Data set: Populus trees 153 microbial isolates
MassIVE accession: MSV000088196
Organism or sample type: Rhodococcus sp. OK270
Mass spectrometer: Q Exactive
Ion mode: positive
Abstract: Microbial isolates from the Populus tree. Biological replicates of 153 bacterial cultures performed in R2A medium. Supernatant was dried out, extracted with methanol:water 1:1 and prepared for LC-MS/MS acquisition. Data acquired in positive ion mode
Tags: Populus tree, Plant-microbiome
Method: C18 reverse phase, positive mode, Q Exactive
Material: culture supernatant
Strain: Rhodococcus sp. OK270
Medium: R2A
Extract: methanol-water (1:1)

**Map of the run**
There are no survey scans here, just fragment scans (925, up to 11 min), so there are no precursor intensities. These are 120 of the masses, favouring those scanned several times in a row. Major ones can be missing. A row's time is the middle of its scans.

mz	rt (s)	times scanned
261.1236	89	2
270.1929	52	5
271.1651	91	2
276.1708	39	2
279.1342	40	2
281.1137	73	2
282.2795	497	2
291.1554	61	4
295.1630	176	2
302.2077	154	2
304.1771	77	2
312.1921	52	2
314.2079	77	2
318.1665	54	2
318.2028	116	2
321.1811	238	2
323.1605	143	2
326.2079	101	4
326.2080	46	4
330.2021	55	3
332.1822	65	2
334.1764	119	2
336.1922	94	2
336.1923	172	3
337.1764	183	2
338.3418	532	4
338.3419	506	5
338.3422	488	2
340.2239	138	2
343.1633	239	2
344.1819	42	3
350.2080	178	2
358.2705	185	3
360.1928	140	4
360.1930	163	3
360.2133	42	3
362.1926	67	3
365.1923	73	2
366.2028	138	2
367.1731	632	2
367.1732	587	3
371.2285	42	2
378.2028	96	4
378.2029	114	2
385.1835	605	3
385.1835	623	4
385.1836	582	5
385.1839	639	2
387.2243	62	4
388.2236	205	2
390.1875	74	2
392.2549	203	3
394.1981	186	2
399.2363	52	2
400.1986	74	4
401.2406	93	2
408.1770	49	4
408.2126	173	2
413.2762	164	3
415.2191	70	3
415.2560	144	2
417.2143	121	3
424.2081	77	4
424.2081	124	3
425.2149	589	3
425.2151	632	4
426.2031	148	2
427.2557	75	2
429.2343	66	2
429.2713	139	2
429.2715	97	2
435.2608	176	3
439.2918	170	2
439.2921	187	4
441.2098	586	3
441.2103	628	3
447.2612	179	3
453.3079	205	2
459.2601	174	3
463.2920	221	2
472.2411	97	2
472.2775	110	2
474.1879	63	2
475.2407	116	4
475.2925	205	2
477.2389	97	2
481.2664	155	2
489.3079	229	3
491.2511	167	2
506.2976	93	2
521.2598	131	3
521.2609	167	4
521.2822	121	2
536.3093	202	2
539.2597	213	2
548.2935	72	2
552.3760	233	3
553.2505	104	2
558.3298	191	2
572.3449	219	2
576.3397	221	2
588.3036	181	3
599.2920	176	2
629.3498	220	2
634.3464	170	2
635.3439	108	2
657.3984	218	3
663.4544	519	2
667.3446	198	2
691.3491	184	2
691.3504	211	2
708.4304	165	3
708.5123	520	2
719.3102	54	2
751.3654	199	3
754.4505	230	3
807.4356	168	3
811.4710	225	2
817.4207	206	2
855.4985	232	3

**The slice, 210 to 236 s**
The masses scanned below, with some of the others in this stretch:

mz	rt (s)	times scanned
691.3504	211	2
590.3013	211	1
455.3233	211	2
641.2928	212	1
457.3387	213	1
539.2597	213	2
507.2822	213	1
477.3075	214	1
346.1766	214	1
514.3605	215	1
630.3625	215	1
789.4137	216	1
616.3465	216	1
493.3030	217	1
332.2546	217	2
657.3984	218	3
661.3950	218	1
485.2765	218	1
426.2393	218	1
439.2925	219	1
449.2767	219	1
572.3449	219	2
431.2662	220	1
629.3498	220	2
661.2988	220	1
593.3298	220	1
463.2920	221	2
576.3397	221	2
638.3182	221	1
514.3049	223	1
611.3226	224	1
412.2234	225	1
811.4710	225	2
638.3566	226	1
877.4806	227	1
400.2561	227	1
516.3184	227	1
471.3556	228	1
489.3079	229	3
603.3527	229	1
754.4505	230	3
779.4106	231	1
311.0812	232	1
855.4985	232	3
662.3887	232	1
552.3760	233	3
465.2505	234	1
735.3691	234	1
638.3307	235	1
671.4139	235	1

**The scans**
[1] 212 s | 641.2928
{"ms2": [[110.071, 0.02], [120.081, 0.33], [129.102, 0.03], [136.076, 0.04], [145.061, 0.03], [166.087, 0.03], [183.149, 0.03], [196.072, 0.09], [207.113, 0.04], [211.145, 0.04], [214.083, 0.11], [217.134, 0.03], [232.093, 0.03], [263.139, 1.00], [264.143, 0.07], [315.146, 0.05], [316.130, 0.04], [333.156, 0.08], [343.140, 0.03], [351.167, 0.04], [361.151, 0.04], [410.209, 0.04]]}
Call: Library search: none. No confident formula.

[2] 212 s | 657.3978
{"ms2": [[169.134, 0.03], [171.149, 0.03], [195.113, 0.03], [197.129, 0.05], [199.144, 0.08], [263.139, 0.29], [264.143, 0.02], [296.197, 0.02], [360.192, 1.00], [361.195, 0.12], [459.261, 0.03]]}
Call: Likely CC(C)C(N)C(=O)NC(C(=O)NC(C(=O)N1CCCC1C(=O)N1CCCC1C(=O)NC(Cc1ccccc1)C(=O)O)C(C)C)C(C)C or a close isomer (C34H52N6O7, [M+H]+). Confidence 0.72. Class: Polypeptides.
Annotated peaks: 197.129 C10H17N2O2+; 199.144 C10H19N2O2+; 263.139 C14H19N2O3+; 360.192 C19H26N3O4+

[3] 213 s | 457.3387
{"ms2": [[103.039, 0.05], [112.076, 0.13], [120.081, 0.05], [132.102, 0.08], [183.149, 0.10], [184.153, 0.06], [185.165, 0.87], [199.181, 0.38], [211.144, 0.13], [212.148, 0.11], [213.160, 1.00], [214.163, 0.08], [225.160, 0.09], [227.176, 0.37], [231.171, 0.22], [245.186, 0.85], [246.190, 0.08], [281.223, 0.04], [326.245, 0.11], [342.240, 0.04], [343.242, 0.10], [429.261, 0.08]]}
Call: Likely formula C23H44N4O5 ([M+H]+, ion C23H45N4O5+). Confidence 0.97.
Annotated peaks: 103.039 C4H7O3+; 112.076 C6H10NO+; 132.102 C6H14NO2+; 183.149 C10H19N2O+; 185.165 C10H21N2O+; 199.181 C11H23N2O+; 211.144 C11H19N2O2+; 213.160 C11H21N2O2+; 225.160 C12H21N2O2+; 227.176 C12H23N2O2+; 231.171 C11H23N2O3+; 245.186 C12H25N2O3+; 281.223 C16H29N2O2+ (loss of C7H16N2O3); 326.245 C17H32N3O3+ (loss of C6H13NO2)

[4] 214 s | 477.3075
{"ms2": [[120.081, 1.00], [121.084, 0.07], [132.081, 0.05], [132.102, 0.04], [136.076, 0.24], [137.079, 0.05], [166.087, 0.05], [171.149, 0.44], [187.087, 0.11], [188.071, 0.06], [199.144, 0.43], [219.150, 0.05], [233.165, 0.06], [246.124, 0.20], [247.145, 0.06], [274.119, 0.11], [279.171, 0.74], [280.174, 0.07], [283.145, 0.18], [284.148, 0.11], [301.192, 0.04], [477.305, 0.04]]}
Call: Likely formula C25H40N4O5 ([M+H]+, ion C25H41N4O5+). Confidence 0.99.
Annotated peaks: 132.081 C9H10N+; 166.087 C9H12NO2+; 171.149 C9H19N2O+; 187.087 C11H11N2O+; 188.071 C11H10NO2+; 199.144 C10H19N2O2+; 219.150 C13H19N2O+; 233.165 C14H21N2O+; 246.124 C13H16N3O2+; 247.145 C14H19N2O2+; 274.119 C14H16N3O3+; 279.171 C15H23N2O3+ (loss of C10H18N2O2); 284.148 C12H20N4O4+•; 301.192 C18H25N2O2+ (loss of C7H16N2O3); 477.305 C25H41N4O5+ precursor

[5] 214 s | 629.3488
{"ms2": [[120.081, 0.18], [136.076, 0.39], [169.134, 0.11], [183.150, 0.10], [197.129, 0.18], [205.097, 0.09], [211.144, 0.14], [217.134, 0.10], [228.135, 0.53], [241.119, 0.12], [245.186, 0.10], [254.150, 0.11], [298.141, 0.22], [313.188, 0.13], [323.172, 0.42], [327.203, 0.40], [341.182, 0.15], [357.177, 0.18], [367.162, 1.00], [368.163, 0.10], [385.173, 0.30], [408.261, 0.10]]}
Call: Best ion formula, uncertain: C28H49N6O10+. Confidence 0.65.
Annotated peaks: 169.134 C9H17N2O+; 183.150 C10H19N2O+; 197.129 C10H17N2O2+; 205.097 C11H13N2O2+; 211.144 C11H19N2O2+; 217.134 C13H17N2O+; 228.135 C10H18N3O3+; 245.186 C12H25N2O3+; 254.150 C12H20N3O3+; 298.141 C13H20N3O5+; 313.188 C14H25N4O4+; 323.172 C15H23N4O4+; 327.203 C15H27N4O4+; 357.177 C15H25N4O6+; 367.162 C16H23N4O6+; 385.173 C16H25N4O7+

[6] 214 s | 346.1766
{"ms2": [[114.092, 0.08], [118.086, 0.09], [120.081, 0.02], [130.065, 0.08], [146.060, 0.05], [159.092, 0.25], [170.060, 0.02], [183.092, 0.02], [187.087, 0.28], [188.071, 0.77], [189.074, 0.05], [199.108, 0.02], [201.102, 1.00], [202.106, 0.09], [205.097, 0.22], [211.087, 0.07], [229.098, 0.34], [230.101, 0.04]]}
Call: Likely formula C18H23N3O4 ([M+H]+, ion C18H24N3O4+). Confidence 0.94.
Annotated peaks: 114.092 C6H12NO+; 118.086 C5H12NO2+; 130.065 C9H8N+; 146.060 C9H8NO+; 159.092 C10H11N2+ (loss of C8H13NO4); 187.087 C11H11N2O+ (loss of C7H13NO3); 188.071 C11H10NO2+ (loss of C7H14N2O2); 201.102 C12H13N2O+ (loss of C6H11NO3); 205.097 C11H13N2O2+ (loss of C7H11NO2); 211.087 C13H11N2O+ (loss of C5H13NO3); 229.098 C13H13N2O2+ (loss of C5H11NO2)
Chance of each structure for C18H23N3O4 [M+H]+: CC(=O)NC(Cc1c[nH]c2ccccc12)C(=O)NC(C(=O)O)C(C)C (0.11); none of these (0.89)

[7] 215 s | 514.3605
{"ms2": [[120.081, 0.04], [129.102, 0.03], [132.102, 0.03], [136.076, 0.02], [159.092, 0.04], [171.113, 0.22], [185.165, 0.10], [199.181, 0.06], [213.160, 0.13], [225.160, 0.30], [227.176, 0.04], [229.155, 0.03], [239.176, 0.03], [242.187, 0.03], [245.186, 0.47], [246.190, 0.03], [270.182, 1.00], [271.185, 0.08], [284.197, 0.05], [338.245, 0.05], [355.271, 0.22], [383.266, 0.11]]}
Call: Likely formula C25H47N5O6 ([M+H]+, ion C25H48N5O6+). Confidence 1.00.
Annotated peaks: 171.113 C8H15N2O2+; 185.165 C10H21N2O+; 199.181 C11H23N2O+; 213.160 C11H21N2O2+; 225.160 C12H21N2O2+; 245.186 C12H25N2O3+; 270.182 C13H24N3O3+; 284.197 C14H26N3O3+; 338.245 C18H32N3O3+ (loss of C7H16N2O3); 355.271 C18H35N4O3+ (loss of C7H13NO3); 383.266 C19H35N4O4+ (loss of C6H13NO2)

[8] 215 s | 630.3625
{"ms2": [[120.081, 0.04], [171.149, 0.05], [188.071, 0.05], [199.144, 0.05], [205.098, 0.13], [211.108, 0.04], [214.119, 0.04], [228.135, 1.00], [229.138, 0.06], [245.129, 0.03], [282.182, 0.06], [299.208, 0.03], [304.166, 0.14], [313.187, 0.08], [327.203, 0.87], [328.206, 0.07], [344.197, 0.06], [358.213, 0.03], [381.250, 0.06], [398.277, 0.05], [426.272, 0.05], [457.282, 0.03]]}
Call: Best ion formula, uncertain: C31H48N7O7+. Confidence 0.59.
Annotated peaks: 171.149 C9H19N2O+; 188.071 C11H10NO2+; 199.144 C10H19N2O2+; 205.098 C11H13N2O2+; 211.108 C10H15N2O3+; 228.135 C10H18N3O3+; 282.182 C14H24N3O3+; 304.166 C16H22N3O3+; 313.187 C14H25N4O4+; 327.203 C15H27N4O4+; 344.197 C19H26N3O3+; 381.250 C19H33N4O4+; 398.277 C19H36N5O4+; 426.272 C20H36N5O5+

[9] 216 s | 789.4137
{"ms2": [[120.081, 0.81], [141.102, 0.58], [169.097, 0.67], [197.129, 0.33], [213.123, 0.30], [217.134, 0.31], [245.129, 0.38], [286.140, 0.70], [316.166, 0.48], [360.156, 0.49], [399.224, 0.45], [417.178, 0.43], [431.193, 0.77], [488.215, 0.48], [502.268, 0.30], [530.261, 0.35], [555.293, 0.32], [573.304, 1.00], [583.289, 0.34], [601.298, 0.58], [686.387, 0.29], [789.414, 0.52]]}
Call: Best ion formula, uncertain: C37H57N8O11+. Confidence 0.65.
Annotated peaks: 141.102 C7H13N2O+; 169.097 C8H13N2O2+; 197.129 C10H17N2O2+; 213.123 C10H17N2O3+; 217.134 C13H17N2O+; 245.129 C14H17N2O2+; 286.140 C12H20N3O5+; 316.166 C17H22N3O3+; 601.298 C29H41N6O8+ (loss of C8H16N2O3); 686.387 C34H52N7O8+ (loss of C3H5NO3); 789.414 C37H57N8O11+ precursor

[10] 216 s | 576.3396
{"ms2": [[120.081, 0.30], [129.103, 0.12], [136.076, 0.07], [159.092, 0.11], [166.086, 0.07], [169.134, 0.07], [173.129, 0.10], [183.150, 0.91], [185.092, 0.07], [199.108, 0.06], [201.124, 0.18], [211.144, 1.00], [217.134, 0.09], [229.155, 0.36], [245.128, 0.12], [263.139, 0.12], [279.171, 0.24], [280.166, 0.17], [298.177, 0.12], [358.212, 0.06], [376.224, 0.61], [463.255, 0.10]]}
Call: Likely formula C29H45N5O7 ([M+H]+, ion C29H46N5O7+). Confidence 0.99. Class: Polypeptides.
Annotated peaks: 159.092 C10H11N2+; 166.086 C9H12NO2+; 169.134 C9H17N2O+; 173.129 C8H17N2O2+; 183.150 C10H19N2O+; 185.092 C8H13N2O3+; 199.108 C9H15N2O3+; 201.124 C9H17N2O3+; 211.144 C11H19N2O2+; 217.134 C13H17N2O+; 229.155 C11H21N2O3+; 245.128 C14H17N2O2+; 263.139 C14H19N2O3+; 279.171 C15H23N2O3+; 280.166 C14H22N3O3+; 298.177 C14H24N3O4+; 358.212 C20H28N3O3+; 376.224 C20H30N3O4+; 463.255 C23H35N4O6+ (loss of C6H11NO)
Chance of each structure for C29H45N5O7 [M+H]+: CCC(C)C(N)C(=O)NC(CO)C(=O)N1CCCC1C(=O)NC(CC(C)C)C(=O)NC(Cc1ccccc1)C(=O)O (in silico) (0.11); CC(C)CC(N)C(=O)NC(CO)C(=O)N1CCCC1C(=O)NC(CC(C)C)C(=O)NC(Cc1ccccc1)C(=O)O (in silico) (0.04); none of these (0.85)

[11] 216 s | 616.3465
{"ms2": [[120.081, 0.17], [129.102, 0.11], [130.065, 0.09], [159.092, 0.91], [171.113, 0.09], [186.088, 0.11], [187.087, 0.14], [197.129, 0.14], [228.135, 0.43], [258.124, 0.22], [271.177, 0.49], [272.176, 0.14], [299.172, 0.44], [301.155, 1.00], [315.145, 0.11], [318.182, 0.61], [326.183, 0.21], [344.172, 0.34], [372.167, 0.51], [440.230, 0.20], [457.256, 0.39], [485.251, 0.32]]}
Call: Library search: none. No confident formula. Small ions: 171.113 C8H15N2O2+, 159.092 C10H11N2+, 130.065 C9H8N+.

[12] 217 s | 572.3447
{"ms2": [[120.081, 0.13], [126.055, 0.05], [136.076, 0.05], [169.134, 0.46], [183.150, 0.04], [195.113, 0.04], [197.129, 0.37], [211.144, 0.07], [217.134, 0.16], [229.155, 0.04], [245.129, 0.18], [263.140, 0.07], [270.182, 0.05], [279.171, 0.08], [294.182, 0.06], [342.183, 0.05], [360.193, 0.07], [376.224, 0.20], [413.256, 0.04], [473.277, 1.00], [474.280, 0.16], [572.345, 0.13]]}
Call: [M+H]+ of C30H45N5O6; a weak lead is CC(C)CC(NC(=O)C(Cc1ccccc1)NC(=O)C1CCCN1C(=O)C1CCCN1C(=O)C(N)C(C)C)C(=O)O or something close to it. Confidence 0.54.
Annotated peaks: 126.055 C6H8NO2+; 169.134 C9H17N2O+; 183.150 C10H19N2O+; 197.129 C10H17N2O2+; 211.144 C11H19N2O2+; 217.134 C13H17N2O+; 245.129 C14H17N2O2+; 263.140 C14H19N2O3+; 270.182 C13H24N3O3+; 279.171 C15H23N2O3+; 294.182 C15H24N3O3+; 360.193 C19H26N3O4+; 376.224 C20H30N3O4+ (loss of C10H16N2O2); 473.277 C25H37N4O5+ (loss of C5H9NO); 572.345 C30H46N5O6+ precursor

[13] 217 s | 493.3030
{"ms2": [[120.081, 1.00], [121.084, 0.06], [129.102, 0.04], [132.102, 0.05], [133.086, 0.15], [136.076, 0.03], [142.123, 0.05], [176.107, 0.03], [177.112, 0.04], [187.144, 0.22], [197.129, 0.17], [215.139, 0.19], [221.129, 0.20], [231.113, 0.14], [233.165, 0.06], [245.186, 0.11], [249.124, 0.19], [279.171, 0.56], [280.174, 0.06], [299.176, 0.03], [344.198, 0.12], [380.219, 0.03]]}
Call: Best ion formula, uncertain: C25H41N4O6+. Confidence 0.57.
Annotated peaks: 132.102 C6H14NO2+; 142.123 C8H16NO+; 187.144 C9H19N2O2+; 197.129 C10H17N2O2+; 215.139 C10H19N2O3+; 221.129 C12H17N2O2+; 231.113 C13H15N2O2+; 233.165 C14H21N2O+; 245.186 C12H25N2O3+; 249.124 C13H17N2O3+; 279.171 C15H23N2O3+; 344.198 C19H26N3O3+ (loss of C6H15NO3)

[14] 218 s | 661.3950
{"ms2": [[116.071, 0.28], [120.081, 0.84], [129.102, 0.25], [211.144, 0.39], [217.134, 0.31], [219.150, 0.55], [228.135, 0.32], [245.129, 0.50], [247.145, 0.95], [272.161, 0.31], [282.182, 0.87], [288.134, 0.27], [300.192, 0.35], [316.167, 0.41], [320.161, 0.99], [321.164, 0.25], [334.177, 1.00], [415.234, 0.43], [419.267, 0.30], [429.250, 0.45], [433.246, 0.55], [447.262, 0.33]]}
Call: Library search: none. No confident formula. Small ions: 116.071 C5H10NO2+.

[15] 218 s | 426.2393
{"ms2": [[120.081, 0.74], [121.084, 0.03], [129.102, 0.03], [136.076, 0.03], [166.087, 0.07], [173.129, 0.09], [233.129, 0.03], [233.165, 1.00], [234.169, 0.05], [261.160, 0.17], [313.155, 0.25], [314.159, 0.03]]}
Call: Likely formula C24H31N3O4 ([M+H]+, ion C24H32N3O4+). Confidence 0.99.
Annotated peaks: 166.087 C9H12NO2+; 173.129 C8H17N2O2+; 233.165 C14H21N2O+ (loss of C10H11NO3); 261.160 C15H21N2O2+ (loss of C9H11NO2); 313.155 C18H21N2O3+ (loss of C6H11NO)
Chance of each structure for C24H31N3O4 [M+H]+: Leu-Phe-Phe, CC(C)CC(N)C(=O)NC(Cc1ccccc1)C(=O)NC(Cc1ccccc1)C(=O)O (0.12); Ile-Phe-Phe, CCC(C)C(N)C(=O)NC(Cc1ccccc1)C(=O)NC(Cc1ccccc1)C(=O)O (0.07); none of these (0.81)

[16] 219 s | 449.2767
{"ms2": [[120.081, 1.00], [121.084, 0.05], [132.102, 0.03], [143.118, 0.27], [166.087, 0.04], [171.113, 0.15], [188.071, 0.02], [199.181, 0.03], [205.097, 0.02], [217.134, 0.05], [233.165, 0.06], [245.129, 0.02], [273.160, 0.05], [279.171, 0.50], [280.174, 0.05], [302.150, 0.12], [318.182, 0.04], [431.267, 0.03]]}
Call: Likely formula C23H36N4O5 ([M+H]+, ion C23H37N4O5+). Confidence 0.95. Class: Polypeptides.
Annotated peaks: 143.118 C7H15N2O+; 171.113 C8H15N2O2+; 217.134 C13H17N2O+; 233.165 C14H21N2O+; 273.160 C16H21N2O2+ (loss of C7H16N2O3); 279.171 C15H23N2O3+ (loss of C8H14N2O2); 302.150 C16H20N3O3+ (loss of C7H17NO2); 318.182 C17H24N3O3+ (loss of C6H13NO2)

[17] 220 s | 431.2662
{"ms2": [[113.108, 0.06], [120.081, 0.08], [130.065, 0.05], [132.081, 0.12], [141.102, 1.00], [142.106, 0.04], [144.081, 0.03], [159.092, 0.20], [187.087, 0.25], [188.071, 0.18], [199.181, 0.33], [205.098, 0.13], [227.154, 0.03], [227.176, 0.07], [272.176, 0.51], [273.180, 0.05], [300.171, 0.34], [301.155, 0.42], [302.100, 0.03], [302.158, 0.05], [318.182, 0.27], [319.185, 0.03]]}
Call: [M+H]+ of C23H34N4O4; a weak lead is CCC(C)C(NC(=O)C(N)CC(C)C)C(=O)NC(Cc1c[nH]c2ccccc12)C(=O)O or something close to it. Confidence 0.52.
Annotated peaks: 113.108 C6H13N2+; 130.065 C9H8N+; 132.081 C9H10N+; 141.102 C7H13N2O+; 159.092 C10H11N2+; 187.087 C11H11N2O+; 188.071 C11H10NO2+; 199.181 C11H23N2O+; 205.098 C11H13N2O2+; 227.176 C12H23N2O2+; 272.176 C16H22N3O+ (loss of C7H13NO3); 300.171 C17H22N3O2+ (loss of C6H13NO2); 301.155 C17H21N2O3+ (loss of C6H14N2O); 318.182 C17H24N3O3+ (loss of C6H11NO)

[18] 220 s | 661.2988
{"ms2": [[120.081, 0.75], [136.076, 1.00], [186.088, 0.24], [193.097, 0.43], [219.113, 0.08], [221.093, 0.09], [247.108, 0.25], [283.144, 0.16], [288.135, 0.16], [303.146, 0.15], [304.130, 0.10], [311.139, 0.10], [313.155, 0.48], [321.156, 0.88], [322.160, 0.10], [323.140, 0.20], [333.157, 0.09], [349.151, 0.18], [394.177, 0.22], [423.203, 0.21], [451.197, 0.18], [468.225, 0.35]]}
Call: Likely formula C34H40N6O8 ([M+H]+, ion C34H41N6O8+). Confidence 0.99.
Annotated peaks: 186.088 C7H12N3O3+; 193.097 C10H13N2O2+; 219.113 C12H15N2O2+; 221.093 C11H13N2O3+; 247.108 C13H15N2O3+; 283.144 C17H19N2O2+; 288.135 C15H18N3O3+; 303.146 C15H19N4O3+; 304.130 C15H18N3O4+; 311.139 C18H19N2O3+; 313.155 C18H21N2O3+; 321.156 C15H21N4O4+; 323.140 C19H19N2O3+; 333.157 C16H21N4O4+; 349.151 C16H21N4O5+; 394.177 C22H24N3O4+; 451.197 C24H27N4O5+; 468.225 C24H30N5O5+ (loss of C10H11NO3)

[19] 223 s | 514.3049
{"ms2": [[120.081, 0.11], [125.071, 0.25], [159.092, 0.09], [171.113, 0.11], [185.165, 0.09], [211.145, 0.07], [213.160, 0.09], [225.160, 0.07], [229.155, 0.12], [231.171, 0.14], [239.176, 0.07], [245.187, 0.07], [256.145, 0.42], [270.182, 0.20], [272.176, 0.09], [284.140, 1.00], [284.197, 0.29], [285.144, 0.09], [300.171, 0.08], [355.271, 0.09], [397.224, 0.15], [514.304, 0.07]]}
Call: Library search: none. No confident formula. Small ions: 171.113 C8H15N2O2+, 159.092 C10H11N2+, 125.071 C6H9N2O+.

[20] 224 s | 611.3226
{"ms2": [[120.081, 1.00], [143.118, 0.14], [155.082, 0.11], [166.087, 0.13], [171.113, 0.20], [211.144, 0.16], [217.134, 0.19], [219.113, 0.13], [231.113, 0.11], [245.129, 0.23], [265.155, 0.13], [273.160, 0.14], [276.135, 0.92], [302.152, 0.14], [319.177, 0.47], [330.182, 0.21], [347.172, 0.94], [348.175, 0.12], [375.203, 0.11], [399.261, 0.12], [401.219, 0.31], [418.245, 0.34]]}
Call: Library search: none. No confident formula. Small ions: 171.113 C8H15N2O2+, 166.087 C9H12NO2+, 155.082 C7H11N2O2+, 143.118 C7H15N2O+.

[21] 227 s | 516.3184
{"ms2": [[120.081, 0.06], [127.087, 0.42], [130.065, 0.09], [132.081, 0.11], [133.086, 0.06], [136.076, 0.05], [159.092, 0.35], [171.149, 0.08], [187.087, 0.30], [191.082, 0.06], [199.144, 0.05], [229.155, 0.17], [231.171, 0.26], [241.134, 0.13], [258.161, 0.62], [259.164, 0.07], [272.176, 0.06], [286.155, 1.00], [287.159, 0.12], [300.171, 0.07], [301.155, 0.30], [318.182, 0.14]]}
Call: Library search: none. Tentative formulas, best first: C27H42N5O5+, score 0.25. Small ions: 171.149 C9H19N2O+, 159.092 C10H11N2+, 132.081 C9H10N+, 130.065 C9H8N+, 127.087 C6H11N2O+.

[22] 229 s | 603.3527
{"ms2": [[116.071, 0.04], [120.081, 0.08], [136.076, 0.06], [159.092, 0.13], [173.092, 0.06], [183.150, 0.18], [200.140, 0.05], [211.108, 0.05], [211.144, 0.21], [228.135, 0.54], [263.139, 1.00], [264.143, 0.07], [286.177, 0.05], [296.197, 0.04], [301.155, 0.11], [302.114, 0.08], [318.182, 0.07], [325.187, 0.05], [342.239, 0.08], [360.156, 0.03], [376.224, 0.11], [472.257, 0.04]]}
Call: Likely formula C30H46N6O7 ([M+H]+, ion C30H47N6O7+). Confidence 0.93.
Annotated peaks: 159.092 C10H11N2+; 173.092 C7H13N2O3+; 183.150 C10H19N2O+; 200.140 C9H18N3O2+; 211.108 C10H15N2O3+; 211.144 C11H19N2O2+; 228.135 C10H18N3O3+; 263.139 C14H19N2O3+; 286.177 C13H24N3O4+; 301.155 C17H21N2O3+; 302.114 C15H16N3O4+; 318.182 C17H24N3O3+; 325.187 C15H25N4O4+; 342.239 C17H32N3O4+; 376.224 C20H30N3O4+

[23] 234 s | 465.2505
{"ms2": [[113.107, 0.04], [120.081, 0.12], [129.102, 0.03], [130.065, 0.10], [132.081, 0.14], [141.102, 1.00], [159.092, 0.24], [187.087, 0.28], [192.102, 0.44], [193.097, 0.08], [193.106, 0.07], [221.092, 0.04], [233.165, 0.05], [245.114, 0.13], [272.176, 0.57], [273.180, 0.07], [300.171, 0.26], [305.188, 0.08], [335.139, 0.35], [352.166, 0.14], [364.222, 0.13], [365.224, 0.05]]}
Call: Likely formula C26H32N4O4 ([M+H]+, ion C26H33N4O4+). Confidence 0.93. Class: Polypeptides.
Annotated peaks: 130.065 C9H8N+; 132.081 C9H10N+; 141.102 C7H13N2O+; 159.092 C10H11N2+; 187.087 C11H11N2O+; 192.102 C11H14NO2+; 193.097 C10H13N2O2+; 233.165 C14H21N2O+; 272.176 C16H22N3O+ (loss of C10H11NO3); 300.171 C17H22N3O2+ (loss of C9H11NO2); 335.139 C20H19N2O3+ (loss of C6H14N2O); 352.166 C20H22N3O3+ (loss of C6H11NO)
Chance of each structure for C26H32N4O4 [M+H]+: CCC(C)C(N)C(=O)NC(Cc1c[nH]c2ccccc12)C(=O)NC(Cc1ccccc1)C(=O)O (0.53); CC(C)CC(N)C(=O)NC(Cc1c[nH]c2ccccc12)C(=O)NC(Cc1ccccc1)C(=O)O (0.04); none of these (0.43)

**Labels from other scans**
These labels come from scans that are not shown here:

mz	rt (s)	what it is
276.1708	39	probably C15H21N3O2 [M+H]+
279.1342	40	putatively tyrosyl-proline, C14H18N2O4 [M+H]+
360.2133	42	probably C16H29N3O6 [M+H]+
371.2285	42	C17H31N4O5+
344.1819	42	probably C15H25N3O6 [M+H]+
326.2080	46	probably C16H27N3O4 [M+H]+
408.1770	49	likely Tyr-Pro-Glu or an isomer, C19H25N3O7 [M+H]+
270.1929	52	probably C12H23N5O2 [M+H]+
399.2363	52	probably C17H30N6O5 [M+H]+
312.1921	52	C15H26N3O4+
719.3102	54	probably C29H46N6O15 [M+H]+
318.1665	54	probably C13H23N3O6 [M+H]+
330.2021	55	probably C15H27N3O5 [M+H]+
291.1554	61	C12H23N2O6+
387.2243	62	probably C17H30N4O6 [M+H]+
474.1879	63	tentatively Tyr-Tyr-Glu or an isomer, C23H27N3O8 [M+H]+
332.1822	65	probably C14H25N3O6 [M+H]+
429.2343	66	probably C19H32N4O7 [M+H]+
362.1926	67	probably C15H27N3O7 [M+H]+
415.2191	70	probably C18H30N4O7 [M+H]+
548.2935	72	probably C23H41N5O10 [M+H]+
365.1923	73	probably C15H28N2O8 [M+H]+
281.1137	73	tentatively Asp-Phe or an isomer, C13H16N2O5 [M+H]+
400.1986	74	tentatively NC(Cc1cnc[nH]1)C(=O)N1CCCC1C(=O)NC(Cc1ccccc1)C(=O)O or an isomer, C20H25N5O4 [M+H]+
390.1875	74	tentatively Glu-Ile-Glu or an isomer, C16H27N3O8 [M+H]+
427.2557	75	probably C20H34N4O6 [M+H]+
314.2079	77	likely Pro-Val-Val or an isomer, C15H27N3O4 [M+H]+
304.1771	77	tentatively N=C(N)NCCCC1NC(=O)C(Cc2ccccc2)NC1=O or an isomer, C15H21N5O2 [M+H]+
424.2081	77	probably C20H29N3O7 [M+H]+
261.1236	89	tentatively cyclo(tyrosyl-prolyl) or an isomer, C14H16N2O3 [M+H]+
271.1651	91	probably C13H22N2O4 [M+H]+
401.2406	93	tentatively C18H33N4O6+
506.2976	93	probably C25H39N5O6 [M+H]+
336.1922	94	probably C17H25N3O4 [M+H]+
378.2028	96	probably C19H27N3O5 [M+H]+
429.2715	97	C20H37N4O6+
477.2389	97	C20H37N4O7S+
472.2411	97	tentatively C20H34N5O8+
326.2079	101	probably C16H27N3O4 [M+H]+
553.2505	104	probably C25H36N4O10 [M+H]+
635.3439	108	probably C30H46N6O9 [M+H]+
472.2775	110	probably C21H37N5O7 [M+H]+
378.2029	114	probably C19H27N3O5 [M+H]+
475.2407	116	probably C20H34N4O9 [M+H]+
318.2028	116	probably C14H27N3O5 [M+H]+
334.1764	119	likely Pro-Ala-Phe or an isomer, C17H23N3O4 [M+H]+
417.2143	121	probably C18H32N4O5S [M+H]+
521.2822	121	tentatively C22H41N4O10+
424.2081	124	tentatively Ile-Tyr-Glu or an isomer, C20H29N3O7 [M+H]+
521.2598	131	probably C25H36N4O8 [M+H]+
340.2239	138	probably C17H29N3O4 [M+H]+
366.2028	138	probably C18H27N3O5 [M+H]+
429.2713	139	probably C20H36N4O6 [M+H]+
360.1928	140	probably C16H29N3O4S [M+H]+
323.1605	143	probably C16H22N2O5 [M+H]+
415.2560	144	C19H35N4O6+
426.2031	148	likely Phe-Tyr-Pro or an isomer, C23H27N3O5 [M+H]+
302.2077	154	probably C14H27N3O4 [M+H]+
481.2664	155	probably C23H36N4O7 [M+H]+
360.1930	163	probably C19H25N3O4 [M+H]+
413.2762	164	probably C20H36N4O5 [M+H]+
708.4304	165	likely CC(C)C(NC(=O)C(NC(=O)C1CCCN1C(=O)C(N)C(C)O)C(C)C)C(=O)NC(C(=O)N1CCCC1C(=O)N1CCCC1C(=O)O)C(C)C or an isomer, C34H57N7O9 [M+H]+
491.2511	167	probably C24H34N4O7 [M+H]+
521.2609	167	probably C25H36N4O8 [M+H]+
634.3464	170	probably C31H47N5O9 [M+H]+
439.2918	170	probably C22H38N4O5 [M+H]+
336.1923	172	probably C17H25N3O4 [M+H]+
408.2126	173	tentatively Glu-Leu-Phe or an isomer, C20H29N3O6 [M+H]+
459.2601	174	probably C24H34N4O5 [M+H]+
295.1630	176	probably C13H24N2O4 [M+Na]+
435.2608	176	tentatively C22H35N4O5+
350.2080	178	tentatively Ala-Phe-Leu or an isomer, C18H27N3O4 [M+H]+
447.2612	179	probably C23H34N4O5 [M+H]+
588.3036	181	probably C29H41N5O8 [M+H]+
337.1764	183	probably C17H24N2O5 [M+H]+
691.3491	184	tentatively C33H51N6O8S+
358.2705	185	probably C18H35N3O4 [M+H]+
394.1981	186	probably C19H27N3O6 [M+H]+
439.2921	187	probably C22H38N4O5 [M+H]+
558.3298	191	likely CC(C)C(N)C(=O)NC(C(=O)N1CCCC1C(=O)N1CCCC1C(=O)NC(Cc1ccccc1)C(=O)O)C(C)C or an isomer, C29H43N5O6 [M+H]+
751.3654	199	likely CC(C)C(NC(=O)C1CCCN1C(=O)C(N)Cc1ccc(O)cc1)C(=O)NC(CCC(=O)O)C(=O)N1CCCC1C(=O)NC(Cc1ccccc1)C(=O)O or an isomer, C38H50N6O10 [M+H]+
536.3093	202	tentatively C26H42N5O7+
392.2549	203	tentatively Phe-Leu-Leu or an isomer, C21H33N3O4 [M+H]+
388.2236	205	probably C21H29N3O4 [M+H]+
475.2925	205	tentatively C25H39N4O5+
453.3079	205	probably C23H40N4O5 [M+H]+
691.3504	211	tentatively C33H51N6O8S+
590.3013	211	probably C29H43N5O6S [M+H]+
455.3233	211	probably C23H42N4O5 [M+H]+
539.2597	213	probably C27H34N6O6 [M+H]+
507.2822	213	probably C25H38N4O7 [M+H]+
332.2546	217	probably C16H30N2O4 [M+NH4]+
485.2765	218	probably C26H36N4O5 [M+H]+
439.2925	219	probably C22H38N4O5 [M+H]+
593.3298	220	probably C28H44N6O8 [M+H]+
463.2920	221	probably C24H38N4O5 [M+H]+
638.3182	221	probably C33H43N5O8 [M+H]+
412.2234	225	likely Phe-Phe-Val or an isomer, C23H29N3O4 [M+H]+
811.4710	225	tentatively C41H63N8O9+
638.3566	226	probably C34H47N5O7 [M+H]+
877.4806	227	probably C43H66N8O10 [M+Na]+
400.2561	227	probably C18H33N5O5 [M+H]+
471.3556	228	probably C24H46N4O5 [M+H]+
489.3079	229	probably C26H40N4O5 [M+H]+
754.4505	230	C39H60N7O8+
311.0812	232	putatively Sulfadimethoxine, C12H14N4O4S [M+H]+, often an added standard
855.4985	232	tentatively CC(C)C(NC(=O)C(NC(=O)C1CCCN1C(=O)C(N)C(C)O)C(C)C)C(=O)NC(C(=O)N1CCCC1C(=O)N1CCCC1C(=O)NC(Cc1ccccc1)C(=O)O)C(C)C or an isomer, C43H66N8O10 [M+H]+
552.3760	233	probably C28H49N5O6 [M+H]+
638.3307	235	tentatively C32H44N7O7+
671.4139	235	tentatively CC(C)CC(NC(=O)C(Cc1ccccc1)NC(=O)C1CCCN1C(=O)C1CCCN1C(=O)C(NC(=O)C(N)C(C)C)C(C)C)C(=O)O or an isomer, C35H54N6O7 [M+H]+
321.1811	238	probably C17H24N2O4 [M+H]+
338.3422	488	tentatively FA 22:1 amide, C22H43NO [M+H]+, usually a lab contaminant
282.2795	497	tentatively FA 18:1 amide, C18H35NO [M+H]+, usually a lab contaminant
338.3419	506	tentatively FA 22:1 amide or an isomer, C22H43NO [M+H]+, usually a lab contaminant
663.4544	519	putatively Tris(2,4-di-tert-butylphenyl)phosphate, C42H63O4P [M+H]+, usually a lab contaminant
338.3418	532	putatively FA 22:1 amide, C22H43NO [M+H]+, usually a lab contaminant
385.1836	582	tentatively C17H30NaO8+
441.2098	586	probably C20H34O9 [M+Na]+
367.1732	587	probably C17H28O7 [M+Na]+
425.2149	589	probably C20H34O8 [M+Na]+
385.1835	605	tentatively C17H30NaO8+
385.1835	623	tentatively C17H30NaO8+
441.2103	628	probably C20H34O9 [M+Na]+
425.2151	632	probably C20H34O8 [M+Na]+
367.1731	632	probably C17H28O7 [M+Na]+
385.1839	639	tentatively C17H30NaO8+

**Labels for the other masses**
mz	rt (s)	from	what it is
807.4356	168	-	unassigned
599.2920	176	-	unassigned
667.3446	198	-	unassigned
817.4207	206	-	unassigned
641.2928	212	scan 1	unassigned
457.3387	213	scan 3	probably C23H44N4O5 [M+H]+
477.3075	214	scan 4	probably C25H40N4O5 [M+H]+
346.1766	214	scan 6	probably C18H23N3O4 [M+H]+
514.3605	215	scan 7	probably C25H47N5O6 [M+H]+
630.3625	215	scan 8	tentatively C31H48N7O7+
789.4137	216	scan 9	tentatively C37H57N8O11+
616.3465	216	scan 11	unassigned
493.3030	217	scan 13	tentatively C25H41N4O6+
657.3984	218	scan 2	likely CC(C)C(N)C(=O)NC(C(=O)NC(C(=O)N1CCCC1C(=O)N1CCCC1C(=O)NC(Cc1ccccc1)C(=O)O)C(C)C)C(C)C or an isomer, C34H52N6O7 [M+H]+
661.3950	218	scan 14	unassigned
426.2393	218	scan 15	probably C24H31N3O4 [M+H]+
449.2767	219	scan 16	probably C23H36N4O5 [M+H]+
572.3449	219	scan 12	tentatively CC(C)CC(NC(=O)C(Cc1ccccc1)NC(=O)C1CCCN1C(=O)C1CCCN1C(=O)C(N)C(C)C)C(=O)O or an isomer, C30H45N5O6 [M+H]+
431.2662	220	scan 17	tentatively CCC(C)C(NC(=O)C(N)CC(C)C)C(=O)NC(Cc1c[nH]c2ccccc12)C(=O)O or an isomer, C23H34N4O4 [M+H]+
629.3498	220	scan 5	tentatively C28H49N6O10+
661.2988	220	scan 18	probably C34H40N6O8 [M+H]+
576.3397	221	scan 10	probably C29H45N5O7 [M+H]+
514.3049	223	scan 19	unassigned
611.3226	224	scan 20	unassigned
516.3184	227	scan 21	unassigned
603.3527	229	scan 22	probably C30H46N6O7 [M+H]+
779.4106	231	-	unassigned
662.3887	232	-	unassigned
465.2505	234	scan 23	probably C26H32N4O4 [M+H]+
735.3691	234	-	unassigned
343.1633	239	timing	probably [M+Na]+ of the molecule that gives 321.1811 (C17H24N2O4)
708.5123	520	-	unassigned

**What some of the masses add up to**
- At 238 s, 2 masses probably come from one molecule, C17H24N2O4: 321.1811 [M+H]+ and 343.1633 [M+Na]+.